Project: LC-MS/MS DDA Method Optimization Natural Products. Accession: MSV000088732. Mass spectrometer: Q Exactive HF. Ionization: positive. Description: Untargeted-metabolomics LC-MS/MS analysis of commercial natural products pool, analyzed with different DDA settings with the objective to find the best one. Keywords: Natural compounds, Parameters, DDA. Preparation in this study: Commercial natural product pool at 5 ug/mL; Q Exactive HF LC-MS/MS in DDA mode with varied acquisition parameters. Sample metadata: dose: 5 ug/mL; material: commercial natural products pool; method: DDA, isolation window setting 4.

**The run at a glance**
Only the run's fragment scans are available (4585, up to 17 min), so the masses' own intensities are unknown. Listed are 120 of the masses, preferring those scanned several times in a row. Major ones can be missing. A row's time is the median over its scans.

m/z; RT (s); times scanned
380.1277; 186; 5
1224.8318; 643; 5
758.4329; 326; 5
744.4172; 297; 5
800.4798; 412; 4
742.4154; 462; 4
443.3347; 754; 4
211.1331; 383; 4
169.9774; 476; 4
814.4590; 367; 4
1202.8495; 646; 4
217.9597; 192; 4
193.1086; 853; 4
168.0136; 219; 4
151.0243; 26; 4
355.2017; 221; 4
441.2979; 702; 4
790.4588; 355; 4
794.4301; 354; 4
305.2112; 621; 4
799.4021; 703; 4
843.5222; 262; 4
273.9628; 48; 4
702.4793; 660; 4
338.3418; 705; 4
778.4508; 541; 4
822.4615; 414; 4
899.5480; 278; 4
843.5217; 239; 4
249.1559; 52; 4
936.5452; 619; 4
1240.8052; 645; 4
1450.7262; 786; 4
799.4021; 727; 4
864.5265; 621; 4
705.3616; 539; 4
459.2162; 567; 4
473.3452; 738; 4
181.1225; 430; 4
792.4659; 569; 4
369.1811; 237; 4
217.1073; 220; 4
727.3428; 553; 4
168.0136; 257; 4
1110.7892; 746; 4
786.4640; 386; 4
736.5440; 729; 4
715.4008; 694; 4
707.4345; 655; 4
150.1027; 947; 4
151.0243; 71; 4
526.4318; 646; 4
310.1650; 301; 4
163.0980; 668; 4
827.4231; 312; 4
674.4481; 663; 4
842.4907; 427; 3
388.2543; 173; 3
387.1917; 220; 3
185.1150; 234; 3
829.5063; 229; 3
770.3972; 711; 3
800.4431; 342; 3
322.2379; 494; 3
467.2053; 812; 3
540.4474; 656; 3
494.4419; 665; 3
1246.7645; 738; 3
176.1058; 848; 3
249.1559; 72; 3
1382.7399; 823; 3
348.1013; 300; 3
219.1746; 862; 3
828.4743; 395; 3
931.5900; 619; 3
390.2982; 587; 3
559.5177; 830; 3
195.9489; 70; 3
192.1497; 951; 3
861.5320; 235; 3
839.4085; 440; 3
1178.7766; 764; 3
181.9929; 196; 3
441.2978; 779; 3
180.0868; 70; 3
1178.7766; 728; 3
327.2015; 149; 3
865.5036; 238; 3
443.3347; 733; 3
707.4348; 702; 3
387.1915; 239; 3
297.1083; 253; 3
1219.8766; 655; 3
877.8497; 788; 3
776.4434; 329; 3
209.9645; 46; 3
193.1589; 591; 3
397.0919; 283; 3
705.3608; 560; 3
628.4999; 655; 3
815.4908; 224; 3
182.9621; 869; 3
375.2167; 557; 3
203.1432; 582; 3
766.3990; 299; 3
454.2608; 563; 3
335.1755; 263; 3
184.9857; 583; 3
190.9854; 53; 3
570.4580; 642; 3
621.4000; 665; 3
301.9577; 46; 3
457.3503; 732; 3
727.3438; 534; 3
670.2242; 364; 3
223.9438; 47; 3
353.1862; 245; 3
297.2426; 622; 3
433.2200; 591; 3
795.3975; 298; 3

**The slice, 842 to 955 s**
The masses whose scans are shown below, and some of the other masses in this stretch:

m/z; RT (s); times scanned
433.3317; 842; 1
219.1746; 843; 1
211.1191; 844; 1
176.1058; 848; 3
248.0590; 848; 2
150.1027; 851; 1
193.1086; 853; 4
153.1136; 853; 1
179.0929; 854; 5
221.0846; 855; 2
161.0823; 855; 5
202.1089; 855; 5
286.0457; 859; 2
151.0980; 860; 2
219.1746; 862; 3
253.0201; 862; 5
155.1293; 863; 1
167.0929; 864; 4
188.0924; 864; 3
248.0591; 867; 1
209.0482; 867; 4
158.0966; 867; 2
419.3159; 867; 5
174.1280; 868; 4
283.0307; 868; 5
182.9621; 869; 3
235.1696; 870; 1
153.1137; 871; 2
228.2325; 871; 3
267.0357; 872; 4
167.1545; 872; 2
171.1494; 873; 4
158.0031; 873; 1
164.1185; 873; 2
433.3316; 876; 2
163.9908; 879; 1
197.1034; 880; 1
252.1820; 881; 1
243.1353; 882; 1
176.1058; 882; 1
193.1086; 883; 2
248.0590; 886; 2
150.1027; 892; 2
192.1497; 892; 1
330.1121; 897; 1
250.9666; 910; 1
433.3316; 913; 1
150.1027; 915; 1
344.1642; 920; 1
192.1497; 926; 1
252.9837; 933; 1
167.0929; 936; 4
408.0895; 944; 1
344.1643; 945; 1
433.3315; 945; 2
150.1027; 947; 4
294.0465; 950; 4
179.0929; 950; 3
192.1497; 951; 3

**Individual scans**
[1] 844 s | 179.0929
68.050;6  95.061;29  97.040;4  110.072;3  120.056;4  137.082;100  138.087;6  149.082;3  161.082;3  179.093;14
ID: Ion formula C8H11N4O+; adduct and structure open.
Annotated peaks:
- 179.093 C8H11N4O+ (precursor)
- 137.082 C6H9N4+ (loss of C2H2O)
- 120.056 C6H6N3+ (loss of C2H5NO)
- 95.061 C5H7N2+ (loss of C3H4N2O)
- 68.050 C4H6N+

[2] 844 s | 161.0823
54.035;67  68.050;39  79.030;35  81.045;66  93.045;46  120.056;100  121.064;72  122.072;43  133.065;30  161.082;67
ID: Ion formula C8H9N4+; adduct and structure open.
Annotated peaks:
- 161.082 C8H9N4+ (precursor)
- 122.072 C6H8N3+ (loss of C2HN)
- 121.064 C6H7N3+•
- 120.056 C6H6N3+ (loss of C2H3N)
- 93.045 C5H5N2+ (loss of C3H4N2)
- 81.045 C4H5N2+ (loss of C4H4N2)
- 79.030 C4H3N2+ (loss of C4H6N2)
- 68.050 C4H6N+ (loss of C4H3N3)
- 54.035 C3H4N+

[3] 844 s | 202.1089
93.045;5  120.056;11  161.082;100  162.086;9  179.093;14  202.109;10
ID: Ion formula C10H12N5+; adduct and structure open.
Annotated peaks:
- 202.109 C10H12N5+ (precursor)
- 161.082 C8H9N4+ (loss of C2H3N)
- 120.056 C6H6N3+ (loss of C4H6N2)
- 93.045 C5H5N2+

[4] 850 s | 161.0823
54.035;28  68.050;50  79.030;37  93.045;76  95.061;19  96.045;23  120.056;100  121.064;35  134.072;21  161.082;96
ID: Ion formula C8H9N4+; adduct and structure open.
Annotated peaks:
- 161.082 C8H9N4+ (precursor)
- 134.072 C7H8N3+ (loss of HCN)
- 121.064 C6H7N3+•
- 120.056 C6H6N3+ (loss of C2H3N)
- 95.061 C5H7N2+ (loss of C3H2N2)
- 93.045 C5H5N2+ (loss of C3H4N2)
- 79.030 C4H3N2+ (loss of C4H6N2)
- 68.050 C4H6N+ (loss of C4H3N3)
- 54.035 C3H4N+

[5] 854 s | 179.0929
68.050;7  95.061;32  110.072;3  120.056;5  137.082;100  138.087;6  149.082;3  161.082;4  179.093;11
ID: Ion formula C8H11N4O+; adduct and structure open.
Annotated peaks:
- 179.093 C8H11N4O+ (precursor)
- 137.082 C6H9N4+ (loss of C2H2O)
- 120.056 C6H6N3+ (loss of C2H5NO)
- 95.061 C5H7N2+ (loss of C3H4N2O)
- 68.050 C4H6N+

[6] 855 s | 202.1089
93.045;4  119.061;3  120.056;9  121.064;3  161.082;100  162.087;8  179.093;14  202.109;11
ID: Ion formula C10H12N5+; adduct and structure open.
Annotated peaks:
- 202.109 C10H12N5+ (precursor)
- 161.082 C8H9N4+ (loss of C2H3N)
- 120.056 C6H6N3+ (loss of C4H6N2)

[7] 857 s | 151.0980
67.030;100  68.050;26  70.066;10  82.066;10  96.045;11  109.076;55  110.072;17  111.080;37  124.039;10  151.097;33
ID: Ion formula C7H11N4+; adduct and structure open.
Annotated peaks:
- 151.097 C7H11N4+ (precursor)
- 110.072 C5H8N3+ (loss of C2H3N)
- 109.076 C6H9N2+ (loss of CH2N2)
- 82.066 C5H8N+ (loss of C2H3N3)
- 70.066 C4H8N+ (loss of C3H3N3)
- 68.050 C4H6N+ (loss of C3H5N3)
- 67.030 C3H3N2+ (loss of C4H8N2)

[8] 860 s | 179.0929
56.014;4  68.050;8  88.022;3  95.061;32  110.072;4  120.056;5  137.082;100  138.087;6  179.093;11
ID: Ion formula C8H11N4O+; adduct and structure open.
Annotated peaks:
- 179.093 C8H11N4O+ (precursor)
- 137.082 C6H9N4+ (loss of C2H2O)
- 120.056 C6H6N3+ (loss of C2H5NO)
- 95.061 C5H7N2+ (loss of C3H4N2O)
- 68.050 C4H6N+

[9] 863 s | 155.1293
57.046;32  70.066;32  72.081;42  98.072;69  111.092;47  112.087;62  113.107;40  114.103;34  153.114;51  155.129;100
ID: Ion formula C7H15N4+; adduct and structure open.
Annotated peaks:
- 155.129 C7H15N4+ (precursor)
- 114.103 C5H12N3+ (loss of C2H3N)
- 113.107 C6H13N2+ (loss of CH2N2)
- 112.087 C5H10N3+ (loss of C2H5N)
- 111.092 C6H11N2+ (loss of CH4N2)
- 98.072 C4H8N3+ (loss of C3H7N)
- 72.081 C4H10N+ (loss of C3H5N3)
- 70.066 C4H8N+ (loss of C3H7N3)
- 57.046 C2H5N2+ (loss of C5H10N2)

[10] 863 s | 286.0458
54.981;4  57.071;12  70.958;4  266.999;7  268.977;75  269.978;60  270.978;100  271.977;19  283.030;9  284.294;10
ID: Reads as inorganic or metal-containing ion.

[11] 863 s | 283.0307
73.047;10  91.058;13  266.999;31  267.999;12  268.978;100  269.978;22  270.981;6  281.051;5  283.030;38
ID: Reads as inorganic or metal-containing ion.

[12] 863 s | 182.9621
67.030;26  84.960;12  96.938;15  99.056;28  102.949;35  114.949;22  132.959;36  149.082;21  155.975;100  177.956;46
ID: Reads as inorganic or metal-containing ion.

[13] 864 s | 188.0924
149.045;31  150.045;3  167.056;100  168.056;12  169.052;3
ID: Reads as siloxane background ion.

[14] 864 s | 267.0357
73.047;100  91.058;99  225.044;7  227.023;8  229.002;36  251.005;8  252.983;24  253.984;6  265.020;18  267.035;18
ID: Reads as metal adduct ion. This scan alone may not settle the call.

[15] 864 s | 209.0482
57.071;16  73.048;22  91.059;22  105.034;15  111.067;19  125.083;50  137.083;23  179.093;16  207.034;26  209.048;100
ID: Reads as siloxane background ion. This scan alone may not settle the call.

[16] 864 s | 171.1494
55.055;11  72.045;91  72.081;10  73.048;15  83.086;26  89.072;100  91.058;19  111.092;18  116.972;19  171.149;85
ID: Likely formula C9H18N2O ([M+H]+, ion C9H19N2O+).
Ranked candidates for C9H18N2O [M+H]+:
- 3-Cyclohexyl-1,1-dimethylurea, CN(C)C(=O)NC1CCCCC1, p=0.14
- something else, p=0.86
Annotated peaks:
- 171.149 C9H19N2O+ (precursor)
- 111.092 C6H11N2+ (loss of C3H8O)
- 89.072 C3H9N2O+ (loss of C6H10)
- 83.086 C6H11+ (loss of C3H8N2O)
- 72.081 C4H10N+ (loss of C5H9NO)
- 72.045 C3H6NO+ (loss of C6H13N)
- 55.055 C4H7+

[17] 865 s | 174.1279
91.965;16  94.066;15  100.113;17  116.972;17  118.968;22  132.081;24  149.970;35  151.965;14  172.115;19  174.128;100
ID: Ion formula C12H16N+; adduct and structure open. This scan alone may not settle the call.

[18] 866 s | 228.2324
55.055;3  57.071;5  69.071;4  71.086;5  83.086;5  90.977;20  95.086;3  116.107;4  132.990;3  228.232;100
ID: Likely formula C14H29NO ([M+H]+, ion C14H30NO+).
Ranked candidates for C14H29NO [M+H]+:
- Tetradecanamide, CCCCCCCCCCCCCC(N)=O, p=0.32
- NN-Dimethyllauramide, CCCCCCCCCCCC(=O)N(C)C, p=0.14
- something else, p=0.54
Annotated peaks:
- 228.232 C14H30NO+ (precursor)
- 116.107 C6H14NO+
- 95.086 C7H11+
- 83.086 C6H11+
- 71.086 C5H11+
- 69.071 C5H9+
- 57.071 C4H9+
- 55.055 C4H7+

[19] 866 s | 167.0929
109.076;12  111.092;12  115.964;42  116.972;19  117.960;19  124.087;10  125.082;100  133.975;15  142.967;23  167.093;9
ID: Ion formula probably C7H11N4O+.
Annotated peaks:
- 167.093 C7H11N4O+ (precursor)
- 125.082 C5H9N4+ (loss of C2H2O)
- 124.087 C6H10N3+ (loss of HNCO)
- 111.092 C6H11N2+ (loss of CN2O)
- 109.076 C6H9N2+ (loss of CH2N2O)

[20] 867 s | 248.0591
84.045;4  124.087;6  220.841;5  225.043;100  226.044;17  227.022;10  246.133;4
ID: Reads as siloxane background ion.

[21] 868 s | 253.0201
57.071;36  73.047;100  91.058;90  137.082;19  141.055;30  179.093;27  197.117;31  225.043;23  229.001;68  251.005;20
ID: Probably not a sample metabolite as such: iron adduct ion, FeC7H17O4S+.

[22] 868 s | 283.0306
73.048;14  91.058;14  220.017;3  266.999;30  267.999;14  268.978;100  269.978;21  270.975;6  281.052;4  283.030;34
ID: Reads as inorganic or metal-containing ion.

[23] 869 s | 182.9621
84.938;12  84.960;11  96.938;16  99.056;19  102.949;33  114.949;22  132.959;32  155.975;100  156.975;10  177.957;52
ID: Reads as inorganic or metal-containing ion.

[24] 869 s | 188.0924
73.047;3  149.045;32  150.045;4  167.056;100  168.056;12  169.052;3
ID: Reads as siloxane background ion.

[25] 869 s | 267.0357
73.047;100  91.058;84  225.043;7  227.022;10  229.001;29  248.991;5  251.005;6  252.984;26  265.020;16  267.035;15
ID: Reads as metal adduct ion. This scan alone may not settle the call.

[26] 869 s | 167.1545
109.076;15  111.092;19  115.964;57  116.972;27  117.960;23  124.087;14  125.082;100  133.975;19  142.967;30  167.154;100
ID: Mass differences fit C4H8 to 111.092. By mass alone: 111.092 C6H11N2+, 109.076 C6H9N2+. No confident formula. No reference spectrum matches.

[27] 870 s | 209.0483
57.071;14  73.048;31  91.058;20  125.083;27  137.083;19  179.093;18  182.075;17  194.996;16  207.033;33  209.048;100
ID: Reads as siloxane background ion. This scan alone may not settle the call.

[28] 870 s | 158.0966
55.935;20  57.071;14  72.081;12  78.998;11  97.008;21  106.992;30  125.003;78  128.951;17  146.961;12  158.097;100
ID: Ion formula C11H12N+; adduct and structure open. This scan alone may not settle the call. Much of the strong signal is not assigned to this ion.

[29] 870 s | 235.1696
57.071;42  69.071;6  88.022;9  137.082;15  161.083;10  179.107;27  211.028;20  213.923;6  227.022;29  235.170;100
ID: Likely formula C15H22O2 ([M+H]+, ion C15H23O2+).

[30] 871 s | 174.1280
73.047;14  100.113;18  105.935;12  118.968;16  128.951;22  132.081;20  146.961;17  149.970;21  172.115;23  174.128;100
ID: Ion formula probably C12H16N+. This scan alone may not settle the call.

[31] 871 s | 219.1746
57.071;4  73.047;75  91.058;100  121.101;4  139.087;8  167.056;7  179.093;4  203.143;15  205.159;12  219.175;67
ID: Ion formula C15H23O+; adduct and structure open. This scan alone may not settle the call. Much of the strong signal is not assigned to this ion.

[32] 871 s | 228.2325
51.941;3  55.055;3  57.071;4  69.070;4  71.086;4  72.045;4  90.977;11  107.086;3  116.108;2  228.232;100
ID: Likely formula C14H29NO ([M+H]+, ion C14H30NO+).
Ranked candidates for C14H29NO [M+H]+:
- Tetradecanamide, CCCCCCCCCCCCCC(N)=O, p=0.31
- NN-Dimethyllauramide, CCCCCCCCCCCC(=O)N(C)C, p=0.14
- something else, p=0.55
Annotated peaks:
- 228.232 C14H30NO+ (precursor)
- 116.108 C6H14NO+
- 107.086 C8H11+
- 72.045 C3H6NO+
- 71.086 C5H11+
- 69.070 C5H9+
- 57.071 C4H9+
- 55.055 C4H7+

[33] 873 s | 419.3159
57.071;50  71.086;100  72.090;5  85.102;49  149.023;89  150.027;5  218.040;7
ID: Likely formula C26H42O4 ([M+H]+, ion C26H43O4+). Class: Benzene and substituted derivatives.
Annotated peaks:
- 149.023 C8H5O3+
- 85.102 C6H13+
- 71.086 C5H11+
- 57.071 C4H9+

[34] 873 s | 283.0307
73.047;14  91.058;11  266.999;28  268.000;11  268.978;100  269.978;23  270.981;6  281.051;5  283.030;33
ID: Reads as inorganic or metal-containing ion.

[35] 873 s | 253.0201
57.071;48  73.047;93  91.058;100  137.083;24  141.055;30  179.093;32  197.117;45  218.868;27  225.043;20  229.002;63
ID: Probably not a sample metabolite as such: iron adduct ion, FeC7H17O4S+. This scan alone may not settle the call.

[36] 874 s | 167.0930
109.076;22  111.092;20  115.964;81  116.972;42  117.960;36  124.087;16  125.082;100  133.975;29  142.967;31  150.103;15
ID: Ion formula probably C7H11N4O+.

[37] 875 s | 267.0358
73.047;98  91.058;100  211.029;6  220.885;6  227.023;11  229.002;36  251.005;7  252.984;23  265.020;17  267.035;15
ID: Reads as metal adduct ion. This scan alone may not settle the call.

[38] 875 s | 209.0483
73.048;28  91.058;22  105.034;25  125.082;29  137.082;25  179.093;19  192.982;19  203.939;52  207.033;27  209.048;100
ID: Reads as metal adduct ion. This scan alone may not settle the call.

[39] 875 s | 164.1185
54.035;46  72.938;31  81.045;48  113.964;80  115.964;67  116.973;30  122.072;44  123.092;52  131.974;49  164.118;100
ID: Ion formula C9H14N3+; adduct and structure open. This scan alone may not settle the call.

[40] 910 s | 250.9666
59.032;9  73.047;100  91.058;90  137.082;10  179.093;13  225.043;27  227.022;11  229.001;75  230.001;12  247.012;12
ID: Reads as metal adduct ion.

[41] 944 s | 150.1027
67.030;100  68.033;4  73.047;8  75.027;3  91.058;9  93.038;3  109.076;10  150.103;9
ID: Ion formula C8H12N3+; adduct and structure open.
Annotated peaks:
- 150.103 C8H12N3+ (precursor)
- 109.076 C6H9N2+ (loss of C2H3N)
- 67.030 C3H3N2+ (loss of C5H9N)

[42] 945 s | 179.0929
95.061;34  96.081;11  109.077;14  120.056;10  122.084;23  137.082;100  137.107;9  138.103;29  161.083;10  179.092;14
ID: Ion formula C8H11N4O+; adduct and structure open.
Annotated peaks:
- 179.092 C8H11N4O+ (precursor)
- 161.083 C8H9N4+ (loss of H2O)
- 137.082 C6H9N4+ (loss of C2H2O)
- 122.084 C7H10N2+•
- 120.056 C6H6N3+ (loss of C2H5NO)
- 109.077 C6H9N2+ (loss of C2H2N2O)
- 96.081 C6H10N+ (loss of C2HN3O)
- 95.061 C5H7N2+ (loss of C3H4N2O)

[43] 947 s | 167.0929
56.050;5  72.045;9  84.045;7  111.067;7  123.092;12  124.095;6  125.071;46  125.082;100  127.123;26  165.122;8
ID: Likely formula C7H10N4O ([M+H]+, ion C7H11N4O+).
Annotated peaks:
- 125.082 C5H9N4+ (loss of C2H2O)
- 125.071 C6H9N2O+ (loss of CH2N2)
- 111.067 C4H7N4+ (loss of C3H4O)
- 84.045 C4H6NO+ (loss of C3H5N3)
- 72.045 C3H6NO+ (loss of C4H5N3)
- 56.050 C3H6N+

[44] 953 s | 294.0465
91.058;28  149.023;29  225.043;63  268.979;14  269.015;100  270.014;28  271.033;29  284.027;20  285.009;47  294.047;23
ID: No confident formula. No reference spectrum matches.

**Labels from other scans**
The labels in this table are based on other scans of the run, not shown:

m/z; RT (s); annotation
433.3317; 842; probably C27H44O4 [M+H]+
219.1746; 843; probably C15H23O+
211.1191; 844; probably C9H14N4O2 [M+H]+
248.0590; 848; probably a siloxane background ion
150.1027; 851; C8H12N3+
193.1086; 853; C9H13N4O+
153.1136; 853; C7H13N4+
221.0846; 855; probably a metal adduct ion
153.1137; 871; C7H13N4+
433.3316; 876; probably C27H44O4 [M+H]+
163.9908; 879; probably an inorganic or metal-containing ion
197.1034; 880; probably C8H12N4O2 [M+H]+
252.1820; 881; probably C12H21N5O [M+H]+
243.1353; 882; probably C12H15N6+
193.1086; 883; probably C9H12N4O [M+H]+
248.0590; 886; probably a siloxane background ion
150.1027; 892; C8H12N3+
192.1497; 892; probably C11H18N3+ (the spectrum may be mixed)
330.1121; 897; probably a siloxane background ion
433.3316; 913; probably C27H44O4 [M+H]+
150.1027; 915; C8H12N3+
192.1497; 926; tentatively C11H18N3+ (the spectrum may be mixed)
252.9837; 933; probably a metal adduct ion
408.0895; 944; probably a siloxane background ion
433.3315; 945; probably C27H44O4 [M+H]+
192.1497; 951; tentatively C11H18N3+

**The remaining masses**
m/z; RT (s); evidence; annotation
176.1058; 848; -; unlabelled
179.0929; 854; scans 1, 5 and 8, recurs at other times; C8H11N4O+ (perhaps background, or a peak's tail)
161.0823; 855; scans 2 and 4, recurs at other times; C8H9N4+ (perhaps background, or a peak's tail)
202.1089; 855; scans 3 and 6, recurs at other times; C10H12N5+ (perhaps background, or a peak's tail)
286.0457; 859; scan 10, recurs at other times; probably an inorganic or metal-containing ion (perhaps background, or a peak's tail)
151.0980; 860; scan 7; C7H11N4+
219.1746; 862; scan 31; probably C15H23O+ (the spectrum may be mixed)
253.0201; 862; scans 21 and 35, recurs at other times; probably an iron adduct ion (perhaps background, or a peak's tail)
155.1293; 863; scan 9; C7H15N4+
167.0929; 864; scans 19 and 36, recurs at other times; tentatively C7H11N4O+ (perhaps background, or a peak's tail)
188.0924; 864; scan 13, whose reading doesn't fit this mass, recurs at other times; unlabelled (perhaps background, or a peak's tail)
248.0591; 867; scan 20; probably a siloxane background ion
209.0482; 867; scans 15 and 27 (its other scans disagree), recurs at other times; probably a siloxane background ion (perhaps background, or a peak's tail)
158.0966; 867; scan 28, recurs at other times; probably C11H12N+ (the spectrum may be mixed) (perhaps background, or a peak's tail)
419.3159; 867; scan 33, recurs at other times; probably C26H42O4 [M+H]+ (perhaps background, or a peak's tail)
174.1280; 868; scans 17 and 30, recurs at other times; probably C12H16N+ (perhaps background, or a peak's tail)
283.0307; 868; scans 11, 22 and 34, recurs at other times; probably an inorganic or metal-containing ion (perhaps background, or a peak's tail)
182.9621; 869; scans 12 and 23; probably an inorganic or metal-containing ion
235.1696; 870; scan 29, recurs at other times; probably C15H22O2 [M+H]+ (perhaps background, or a peak's tail)
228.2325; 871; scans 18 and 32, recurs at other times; probably C14H29NO [M+H]+ (perhaps background, or a peak's tail)
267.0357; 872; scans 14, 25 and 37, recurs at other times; probably a metal adduct ion (perhaps background, or a peak's tail)
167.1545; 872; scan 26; unlabelled
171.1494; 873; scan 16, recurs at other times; probably C9H18N2O [M+H]+ (perhaps background, or a peak's tail)
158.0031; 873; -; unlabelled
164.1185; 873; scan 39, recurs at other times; probably C9H14N3+ (perhaps background, or a peak's tail)
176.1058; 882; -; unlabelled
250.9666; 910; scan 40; probably a metal adduct ion
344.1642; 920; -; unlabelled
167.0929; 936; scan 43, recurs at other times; probably C7H10N4O [M+H]+ (perhaps background, or a peak's tail)
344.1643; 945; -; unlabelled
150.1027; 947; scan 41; C8H12N3+
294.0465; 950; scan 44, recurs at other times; unlabelled (perhaps background, or a peak's tail)
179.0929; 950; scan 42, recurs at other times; C8H11N4O+ (perhaps background, or a peak's tail)